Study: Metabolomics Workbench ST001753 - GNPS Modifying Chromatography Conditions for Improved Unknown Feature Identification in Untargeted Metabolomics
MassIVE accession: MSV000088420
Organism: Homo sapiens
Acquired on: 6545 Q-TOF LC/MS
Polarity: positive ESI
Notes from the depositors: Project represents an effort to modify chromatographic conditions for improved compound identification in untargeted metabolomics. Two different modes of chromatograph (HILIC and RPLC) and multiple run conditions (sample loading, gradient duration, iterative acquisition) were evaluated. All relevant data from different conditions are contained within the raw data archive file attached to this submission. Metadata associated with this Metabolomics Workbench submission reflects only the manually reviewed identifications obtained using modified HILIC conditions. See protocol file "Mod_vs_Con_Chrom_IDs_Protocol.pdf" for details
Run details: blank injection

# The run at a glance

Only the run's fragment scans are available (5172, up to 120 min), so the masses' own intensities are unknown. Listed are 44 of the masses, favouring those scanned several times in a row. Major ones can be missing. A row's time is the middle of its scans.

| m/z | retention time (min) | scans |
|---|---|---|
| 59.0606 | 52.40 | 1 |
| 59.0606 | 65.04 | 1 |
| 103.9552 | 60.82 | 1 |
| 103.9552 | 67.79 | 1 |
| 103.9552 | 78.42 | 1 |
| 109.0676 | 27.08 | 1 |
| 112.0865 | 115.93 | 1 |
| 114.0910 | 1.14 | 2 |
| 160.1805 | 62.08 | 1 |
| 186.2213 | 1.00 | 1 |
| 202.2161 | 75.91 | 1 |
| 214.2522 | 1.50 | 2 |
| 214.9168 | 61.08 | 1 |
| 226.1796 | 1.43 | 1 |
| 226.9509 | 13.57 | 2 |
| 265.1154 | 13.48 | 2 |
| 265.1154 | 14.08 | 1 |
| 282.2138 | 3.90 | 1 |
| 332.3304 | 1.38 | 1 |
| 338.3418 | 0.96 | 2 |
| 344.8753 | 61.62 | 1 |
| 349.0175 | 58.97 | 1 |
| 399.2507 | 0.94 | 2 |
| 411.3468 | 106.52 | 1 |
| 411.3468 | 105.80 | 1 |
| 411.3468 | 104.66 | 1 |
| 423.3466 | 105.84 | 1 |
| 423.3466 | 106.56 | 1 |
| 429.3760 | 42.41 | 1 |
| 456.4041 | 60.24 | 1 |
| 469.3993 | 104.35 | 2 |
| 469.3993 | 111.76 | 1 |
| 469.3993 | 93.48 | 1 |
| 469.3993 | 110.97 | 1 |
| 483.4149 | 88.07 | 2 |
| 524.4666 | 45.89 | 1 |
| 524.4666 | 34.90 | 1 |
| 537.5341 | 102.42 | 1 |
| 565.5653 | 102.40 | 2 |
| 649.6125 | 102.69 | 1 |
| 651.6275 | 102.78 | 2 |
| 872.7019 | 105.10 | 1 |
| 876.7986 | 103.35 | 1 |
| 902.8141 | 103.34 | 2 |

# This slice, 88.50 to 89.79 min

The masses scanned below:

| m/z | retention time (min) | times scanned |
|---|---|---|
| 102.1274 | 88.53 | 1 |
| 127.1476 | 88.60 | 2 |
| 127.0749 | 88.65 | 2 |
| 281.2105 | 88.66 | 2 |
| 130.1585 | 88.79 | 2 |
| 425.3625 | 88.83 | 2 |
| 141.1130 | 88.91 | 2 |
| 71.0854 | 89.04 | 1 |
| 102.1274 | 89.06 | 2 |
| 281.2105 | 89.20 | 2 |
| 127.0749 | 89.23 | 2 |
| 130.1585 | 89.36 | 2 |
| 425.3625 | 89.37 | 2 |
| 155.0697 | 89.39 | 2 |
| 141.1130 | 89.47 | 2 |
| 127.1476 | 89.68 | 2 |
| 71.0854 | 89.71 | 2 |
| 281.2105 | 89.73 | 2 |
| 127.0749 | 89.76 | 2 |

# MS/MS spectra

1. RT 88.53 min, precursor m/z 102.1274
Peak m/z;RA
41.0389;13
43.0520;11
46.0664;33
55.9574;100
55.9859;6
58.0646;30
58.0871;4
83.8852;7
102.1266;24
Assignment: Composition C6H16N+; not identified further. A better scan would help confirm this. Some main peaks are unassigned, so the spectrum may be mixed.

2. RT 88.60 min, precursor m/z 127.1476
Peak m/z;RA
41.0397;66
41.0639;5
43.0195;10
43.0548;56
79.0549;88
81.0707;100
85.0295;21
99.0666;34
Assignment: Composition C9H19+; not identified further. Some main peaks are unassigned, so the spectrum may be mixed.

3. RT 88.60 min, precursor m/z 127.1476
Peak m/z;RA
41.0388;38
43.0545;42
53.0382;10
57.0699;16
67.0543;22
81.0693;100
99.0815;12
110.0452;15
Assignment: Composition C9H19+; not identified further.

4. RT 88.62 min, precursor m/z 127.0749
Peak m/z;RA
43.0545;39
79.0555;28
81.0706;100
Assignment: Likely formula C7H10O2 ([M+H]+, ion C7H11O2+).
Annotated peaks:
- 43.0545 C3H7+
- 81.0706 C6H9+

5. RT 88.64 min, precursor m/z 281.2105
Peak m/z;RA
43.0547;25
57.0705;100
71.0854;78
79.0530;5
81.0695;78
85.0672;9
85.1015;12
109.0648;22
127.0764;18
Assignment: Composition C17H29O3+; not identified further.
Annotated peaks:
- 43.0547 C3H7+
- 57.0705 C4H9+
- 71.0854 C5H11+
- 81.0695 C6H9+
- 85.1015 C6H13+
- 109.0648 C7H9O+
- 127.0764 C7H11O2+

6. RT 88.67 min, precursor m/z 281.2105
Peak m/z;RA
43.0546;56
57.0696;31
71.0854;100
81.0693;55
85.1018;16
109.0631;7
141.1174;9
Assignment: Composition C17H29O3+; not identified further.
Annotated peaks:
- 43.0546 C3H7+
- 57.0696 C4H9+
- 71.0854 C5H11+
- 81.0693 C6H9+
- 85.1018 C6H13+

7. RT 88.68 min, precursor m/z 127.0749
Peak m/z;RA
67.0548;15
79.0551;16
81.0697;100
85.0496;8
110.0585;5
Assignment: Likely formula C7H10O2 ([M+H]+, ion C7H11O2+).
Annotated peaks:
- 67.0548 C5H7+
- 79.0551 C6H7+
- 81.0697 C6H9+

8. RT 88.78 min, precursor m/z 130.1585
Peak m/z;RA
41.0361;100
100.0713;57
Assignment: Ion formula probably C8H20N+. Possibly formed in the source. Some main peaks are unassigned, so the spectrum may be mixed.

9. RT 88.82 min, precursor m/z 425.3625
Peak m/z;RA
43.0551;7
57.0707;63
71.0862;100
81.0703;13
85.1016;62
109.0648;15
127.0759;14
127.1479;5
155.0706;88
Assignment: Putatively DINCH (C26H48O4, [M+H]+): CC(C)CCCCCCOC(=O)C1CCCCC1C(=O)OCCCCCCC(C)C.
Annotated peaks:
- 57.0707 C4H9+ (*CC(C)C)
- 71.0862 C5H11+ (*CCC(C)C)
- 81.0703 C6H9+
- 85.1016 C6H13+ (*CCCC(C)C)
- 109.0648 C7H9O+
- 127.0759 C7H11O2+
- 127.1479 C9H19+ (*CCCCCCC(C)C)
- 155.0706 C8H11O3+

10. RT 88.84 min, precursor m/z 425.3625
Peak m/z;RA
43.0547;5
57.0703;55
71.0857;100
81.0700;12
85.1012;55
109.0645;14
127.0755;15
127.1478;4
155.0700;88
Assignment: [M+H]+, C26H48O4, CC(C)CCCCCCOC(=O)C1CCCCC1C(=O)OCCCCCCC(C)C, DINCH [level 2].
Annotated peaks:
- 57.0703 C4H9+ (*CC(C)C)
- 71.0857 C5H11+ (*CCC(C)C)
- 81.0700 C6H9+
- 85.1012 C6H13+ (*CCCC(C)C)
- 109.0645 C7H9O+
- 127.0755 C7H11O2+
- 127.1478 C9H19+ (*CCCCCCC(C)C)
- 155.0700 C8H11O3+

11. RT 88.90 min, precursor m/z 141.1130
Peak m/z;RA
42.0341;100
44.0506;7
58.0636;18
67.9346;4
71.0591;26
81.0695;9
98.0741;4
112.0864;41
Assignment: Level 3: C6H12N4 | [M+H]+ | Methenamine or isomer | C1N2CN3CN1CN(C2)C3.
Annotated peaks:
- 42.0341 C2H4N+
- 44.0506 C2H6N+
- 112.0864 C5H10N3+

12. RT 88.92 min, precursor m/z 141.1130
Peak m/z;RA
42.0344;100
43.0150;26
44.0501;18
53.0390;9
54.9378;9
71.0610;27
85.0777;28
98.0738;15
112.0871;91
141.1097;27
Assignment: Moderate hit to Methenamine, C1N2CN3CN1CN(C2)C3; C6H12N4 as [M+H]+. The formula is firmer than the structure. Class: Organoheterocyclic compounds > Triazinanes.
Annotated peaks:
- 42.0344 C2H4N+
- 44.0501 C2H6N+
- 71.0610 C3H7N2+
- 112.0871 C5H10N3+

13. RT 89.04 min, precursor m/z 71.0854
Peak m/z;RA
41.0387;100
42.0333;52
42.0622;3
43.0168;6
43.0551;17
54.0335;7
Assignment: Ion formula probably C5H11+. The call may need more than this one scan.
Annotated peaks:
- 41.0387 C3H5+
- 43.0551 C3H7+

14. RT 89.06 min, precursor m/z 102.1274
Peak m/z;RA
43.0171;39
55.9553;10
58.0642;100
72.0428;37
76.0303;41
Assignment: Likely formula C6H15N ([M+H]+, ion C6H16N+). Some main peaks are unassigned, so the spectrum may be mixed.

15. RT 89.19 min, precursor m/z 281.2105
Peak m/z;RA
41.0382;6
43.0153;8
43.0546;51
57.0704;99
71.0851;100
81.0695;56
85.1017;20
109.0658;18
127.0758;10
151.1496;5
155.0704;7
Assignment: Composition C17H29O3+; not identified further.
Annotated peaks:
- 41.0382 C3H5+
- 43.0546 C3H7+
- 57.0704 C4H9+
- 71.0851 C5H11+
- 81.0695 C6H9+
- 85.1017 C6H13+
- 109.0658 C7H9O+
- 127.0758 C7H11O2+
- 155.0704 C8H11O3+

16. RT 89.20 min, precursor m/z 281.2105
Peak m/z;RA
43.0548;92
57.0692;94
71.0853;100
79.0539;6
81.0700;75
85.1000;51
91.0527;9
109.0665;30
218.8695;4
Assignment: Composition C17H29O3+; not identified further.
Annotated peaks:
- 43.0548 C3H7+
- 57.0692 C4H9+
- 71.0853 C5H11+
- 79.0539 C6H7+
- 81.0700 C6H9+

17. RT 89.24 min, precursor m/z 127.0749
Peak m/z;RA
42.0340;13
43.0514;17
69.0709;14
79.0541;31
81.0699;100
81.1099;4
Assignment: Likely formula C7H10O2 ([M+H]+, ion C7H11O2+).
Annotated peaks:
- 69.0709 C5H9+
- 79.0541 C6H7+
- 81.0699 C6H9+

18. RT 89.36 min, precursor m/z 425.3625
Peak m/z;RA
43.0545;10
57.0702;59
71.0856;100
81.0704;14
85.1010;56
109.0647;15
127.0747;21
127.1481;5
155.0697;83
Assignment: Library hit: DINCH; C26H48O4; [M+H]+; CC(C)CCCCCCOC(=O)C1CCCCC1C(=O)OCCCCCCC(C)C.
Annotated peaks:
- 57.0702 C4H9+ (*CC(C)C)
- 71.0856 C5H11+ (*CCC(C)C)
- 81.0704 C6H9+
- 85.1010 C6H13+ (*CCCC(C)C)
- 109.0647 C7H9O+
- 127.0747 C7H11O2+
- 127.1481 C9H19+ (*CCCCCCC(C)C)
- 155.0697 C8H11O3+

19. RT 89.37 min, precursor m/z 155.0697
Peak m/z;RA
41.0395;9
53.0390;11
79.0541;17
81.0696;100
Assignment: Composition C8H11O3+; not identified further.
Annotated peaks:
- 41.0395 C3H5+
- 53.0390 C4H5+
- 79.0541 C6H7+
- 81.0696 C6H9+

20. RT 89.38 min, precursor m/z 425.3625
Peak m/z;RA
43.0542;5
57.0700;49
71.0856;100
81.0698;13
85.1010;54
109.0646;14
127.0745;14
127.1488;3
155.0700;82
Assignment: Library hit: DINCH; C26H48O4; [M+H]+; CC(C)CCCCCCOC(=O)C1CCCCC1C(=O)OCCCCCCC(C)C.
Annotated peaks:
- 57.0700 C4H9+ (*CC(C)C)
- 71.0856 C5H11+ (*CCC(C)C)
- 81.0698 C6H9+
- 85.1010 C6H13+ (*CCCC(C)C)
- 109.0646 C7H9O+
- 127.0745 C7H11O2+
- 127.1488 C9H19+ (*CCCCCCC(C)C)
- 155.0700 C8H11O3+

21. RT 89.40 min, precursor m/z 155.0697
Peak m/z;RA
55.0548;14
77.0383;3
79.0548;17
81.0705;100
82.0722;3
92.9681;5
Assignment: Likely formula C8H10O3 ([M+H]+, ion C8H11O3+).
Candidates for C8H10O3 [M+H]+, with the chance of each:
- Terrein, CCCC1CC(=O)C(=O)C1=O (23%)
- something else (77%)
Annotated peaks:
- 55.0548 C4H7+
- 79.0548 C6H7+
- 81.0705 C6H9+

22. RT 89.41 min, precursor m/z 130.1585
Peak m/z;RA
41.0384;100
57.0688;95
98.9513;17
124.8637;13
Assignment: Composition C8H20N+; not identified further. Class: Organonitrogen compounds.
Annotated peaks:
- 41.0384 C3H5+
- 57.0688 C4H9+

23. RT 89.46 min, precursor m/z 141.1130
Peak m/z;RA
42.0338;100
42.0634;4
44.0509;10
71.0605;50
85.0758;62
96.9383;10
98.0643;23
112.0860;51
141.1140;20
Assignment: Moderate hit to Methenamine, N12CN3CN(C1)CN(C2)C3; C6H12N4 as [M+H]+. The formula is firmer than the structure.
Annotated peaks:
- 42.0338 C2H4N+
- 71.0605 C3H7N2+
- 85.0758 C4H9N2+
- 112.0860 C5H10N3+
- 141.1140 C6H13N4+ (precursor)

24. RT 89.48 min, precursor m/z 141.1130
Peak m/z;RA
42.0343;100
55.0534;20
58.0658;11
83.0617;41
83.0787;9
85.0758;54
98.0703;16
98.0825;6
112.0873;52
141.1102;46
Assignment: [M+H]+ of C6H12N4. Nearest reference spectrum Methenamine, C1N2CN3CN1CN(C2)C3; the fit is partial, so an isomer is as likely. Compound class: Organoheterocyclic compounds / Triazinanes.
Annotated peaks:
- 42.0343 C2H4N+
- 58.0658 C3H8N+
- 85.0758 C4H9N2+
- 98.0703 C4H8N3+
- 112.0873 C5H10N3+

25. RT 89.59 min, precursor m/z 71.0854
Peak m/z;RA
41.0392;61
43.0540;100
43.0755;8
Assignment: Composition C5H11+; not identified further.
Annotated peaks:
- 41.0392 C3H5+
- 43.0540 C3H7+

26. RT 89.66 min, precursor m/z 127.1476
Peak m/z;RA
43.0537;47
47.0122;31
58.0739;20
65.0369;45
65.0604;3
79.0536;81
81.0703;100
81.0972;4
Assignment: Ion formula probably C9H19+. The call may need more than this one scan. Some main peaks are unassigned, so the spectrum may be mixed.

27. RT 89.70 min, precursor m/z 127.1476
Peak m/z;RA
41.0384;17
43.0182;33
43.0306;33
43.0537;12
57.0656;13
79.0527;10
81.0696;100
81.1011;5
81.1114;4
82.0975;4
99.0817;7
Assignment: Ion formula probably C9H19+. The call may need more than this one scan. Some main peaks are unassigned, so the spectrum may be mixed.

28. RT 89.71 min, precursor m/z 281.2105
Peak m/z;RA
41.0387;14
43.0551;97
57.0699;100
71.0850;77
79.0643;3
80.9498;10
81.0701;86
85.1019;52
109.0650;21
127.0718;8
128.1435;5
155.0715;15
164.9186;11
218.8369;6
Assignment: Composition C17H29O3+; not identified further.
Annotated peaks:
- 41.0387 C3H5+
- 43.0551 C3H7+
- 57.0699 C4H9+
- 71.0850 C5H11+
- 81.0701 C6H9+
- 85.1019 C6H13+
- 109.0650 C7H9O+

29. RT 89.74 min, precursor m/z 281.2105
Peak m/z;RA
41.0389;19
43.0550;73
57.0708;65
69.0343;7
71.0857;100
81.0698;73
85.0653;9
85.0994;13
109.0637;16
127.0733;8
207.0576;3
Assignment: Composition C17H29O3+; not identified further.
Annotated peaks:
- 41.0389 C3H5+
- 43.0550 C3H7+
- 57.0708 C4H9+
- 69.0343 C4H5O+
- 71.0857 C5H11+
- 81.0698 C6H9+
- 85.0653 C5H9O+

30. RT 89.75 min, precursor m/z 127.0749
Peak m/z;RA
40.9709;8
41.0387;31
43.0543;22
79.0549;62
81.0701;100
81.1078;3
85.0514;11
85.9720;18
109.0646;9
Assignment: Composition C7H11O2+; not identified further.
Annotated peaks:
- 41.0387 C3H5+
- 43.0543 C3H7+
- 79.0549 C6H7+
- 81.0701 C6H9+
- 109.0646 C7H9O+

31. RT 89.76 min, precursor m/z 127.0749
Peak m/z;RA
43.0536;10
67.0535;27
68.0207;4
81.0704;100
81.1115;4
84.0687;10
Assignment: Likely formula C7H10O2 ([M+H]+, ion C7H11O2+).
Annotated peaks:
- 43.0536 C3H7+
- 67.0535 C5H7+
- 81.0704 C6H9+

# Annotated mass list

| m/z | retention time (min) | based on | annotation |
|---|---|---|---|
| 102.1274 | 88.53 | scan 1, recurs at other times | probably C6H16N+ (the spectrum may be mixed) (perhaps background, or a peak's tail) |
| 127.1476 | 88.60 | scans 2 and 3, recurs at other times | probably C9H19+ (the spectrum may be mixed) (perhaps background, or a peak's tail) |
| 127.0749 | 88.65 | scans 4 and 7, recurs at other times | probably C7H10O2 [M+H]+ (perhaps background, or a peak's tail) |
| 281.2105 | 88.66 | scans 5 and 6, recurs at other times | C17H29O3+ (perhaps background, or a peak's tail) |
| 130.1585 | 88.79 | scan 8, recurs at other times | tentatively C8H20N+ (the spectrum may be mixed) (perhaps background, or a peak's tail) |
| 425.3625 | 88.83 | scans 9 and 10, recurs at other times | putatively DINCH, C26H48O4 [M+H]+, usually a lab contaminant (perhaps background, or a peak's tail) |
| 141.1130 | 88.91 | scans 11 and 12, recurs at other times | tentatively Methenamine or an isomer, C6H12N4 [M+H]+, usually a lab contaminant (perhaps background, or a peak's tail) |
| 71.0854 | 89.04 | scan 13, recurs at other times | tentatively C5H11+ (perhaps background, or a peak's tail) |
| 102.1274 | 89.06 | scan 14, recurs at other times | probably C6H15N [M+H]+ (the spectrum may be mixed) (perhaps background, or a peak's tail) |
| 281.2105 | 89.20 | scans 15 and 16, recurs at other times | C17H29O3+ (perhaps background, or a peak's tail) |
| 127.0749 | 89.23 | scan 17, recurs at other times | probably C7H10O2 [M+H]+ (perhaps background, or a peak's tail) |
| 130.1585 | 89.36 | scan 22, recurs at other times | C8H20N+ (perhaps background, or a peak's tail) |
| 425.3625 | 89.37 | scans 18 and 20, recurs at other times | putatively DINCH, C26H48O4 [M+H]+, usually a lab contaminant (perhaps background, or a peak's tail) |
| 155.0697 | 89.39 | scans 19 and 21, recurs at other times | probably C8H10O3 [M+H]+ (perhaps background, or a peak's tail) |
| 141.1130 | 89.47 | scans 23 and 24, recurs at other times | tentatively Methenamine or an isomer, C6H12N4 [M+H]+, usually a lab contaminant (perhaps background, or a peak's tail) |
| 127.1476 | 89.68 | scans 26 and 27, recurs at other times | tentatively C9H19+ (the spectrum may be mixed) (perhaps background, or a peak's tail) |
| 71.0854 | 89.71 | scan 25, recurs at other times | C5H11+ (perhaps background, or a peak's tail) |
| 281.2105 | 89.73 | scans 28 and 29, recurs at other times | C17H29O3+ (perhaps background, or a peak's tail) |
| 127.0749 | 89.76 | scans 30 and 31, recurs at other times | probably C7H10O2 [M+H]+ (perhaps background, or a peak's tail) |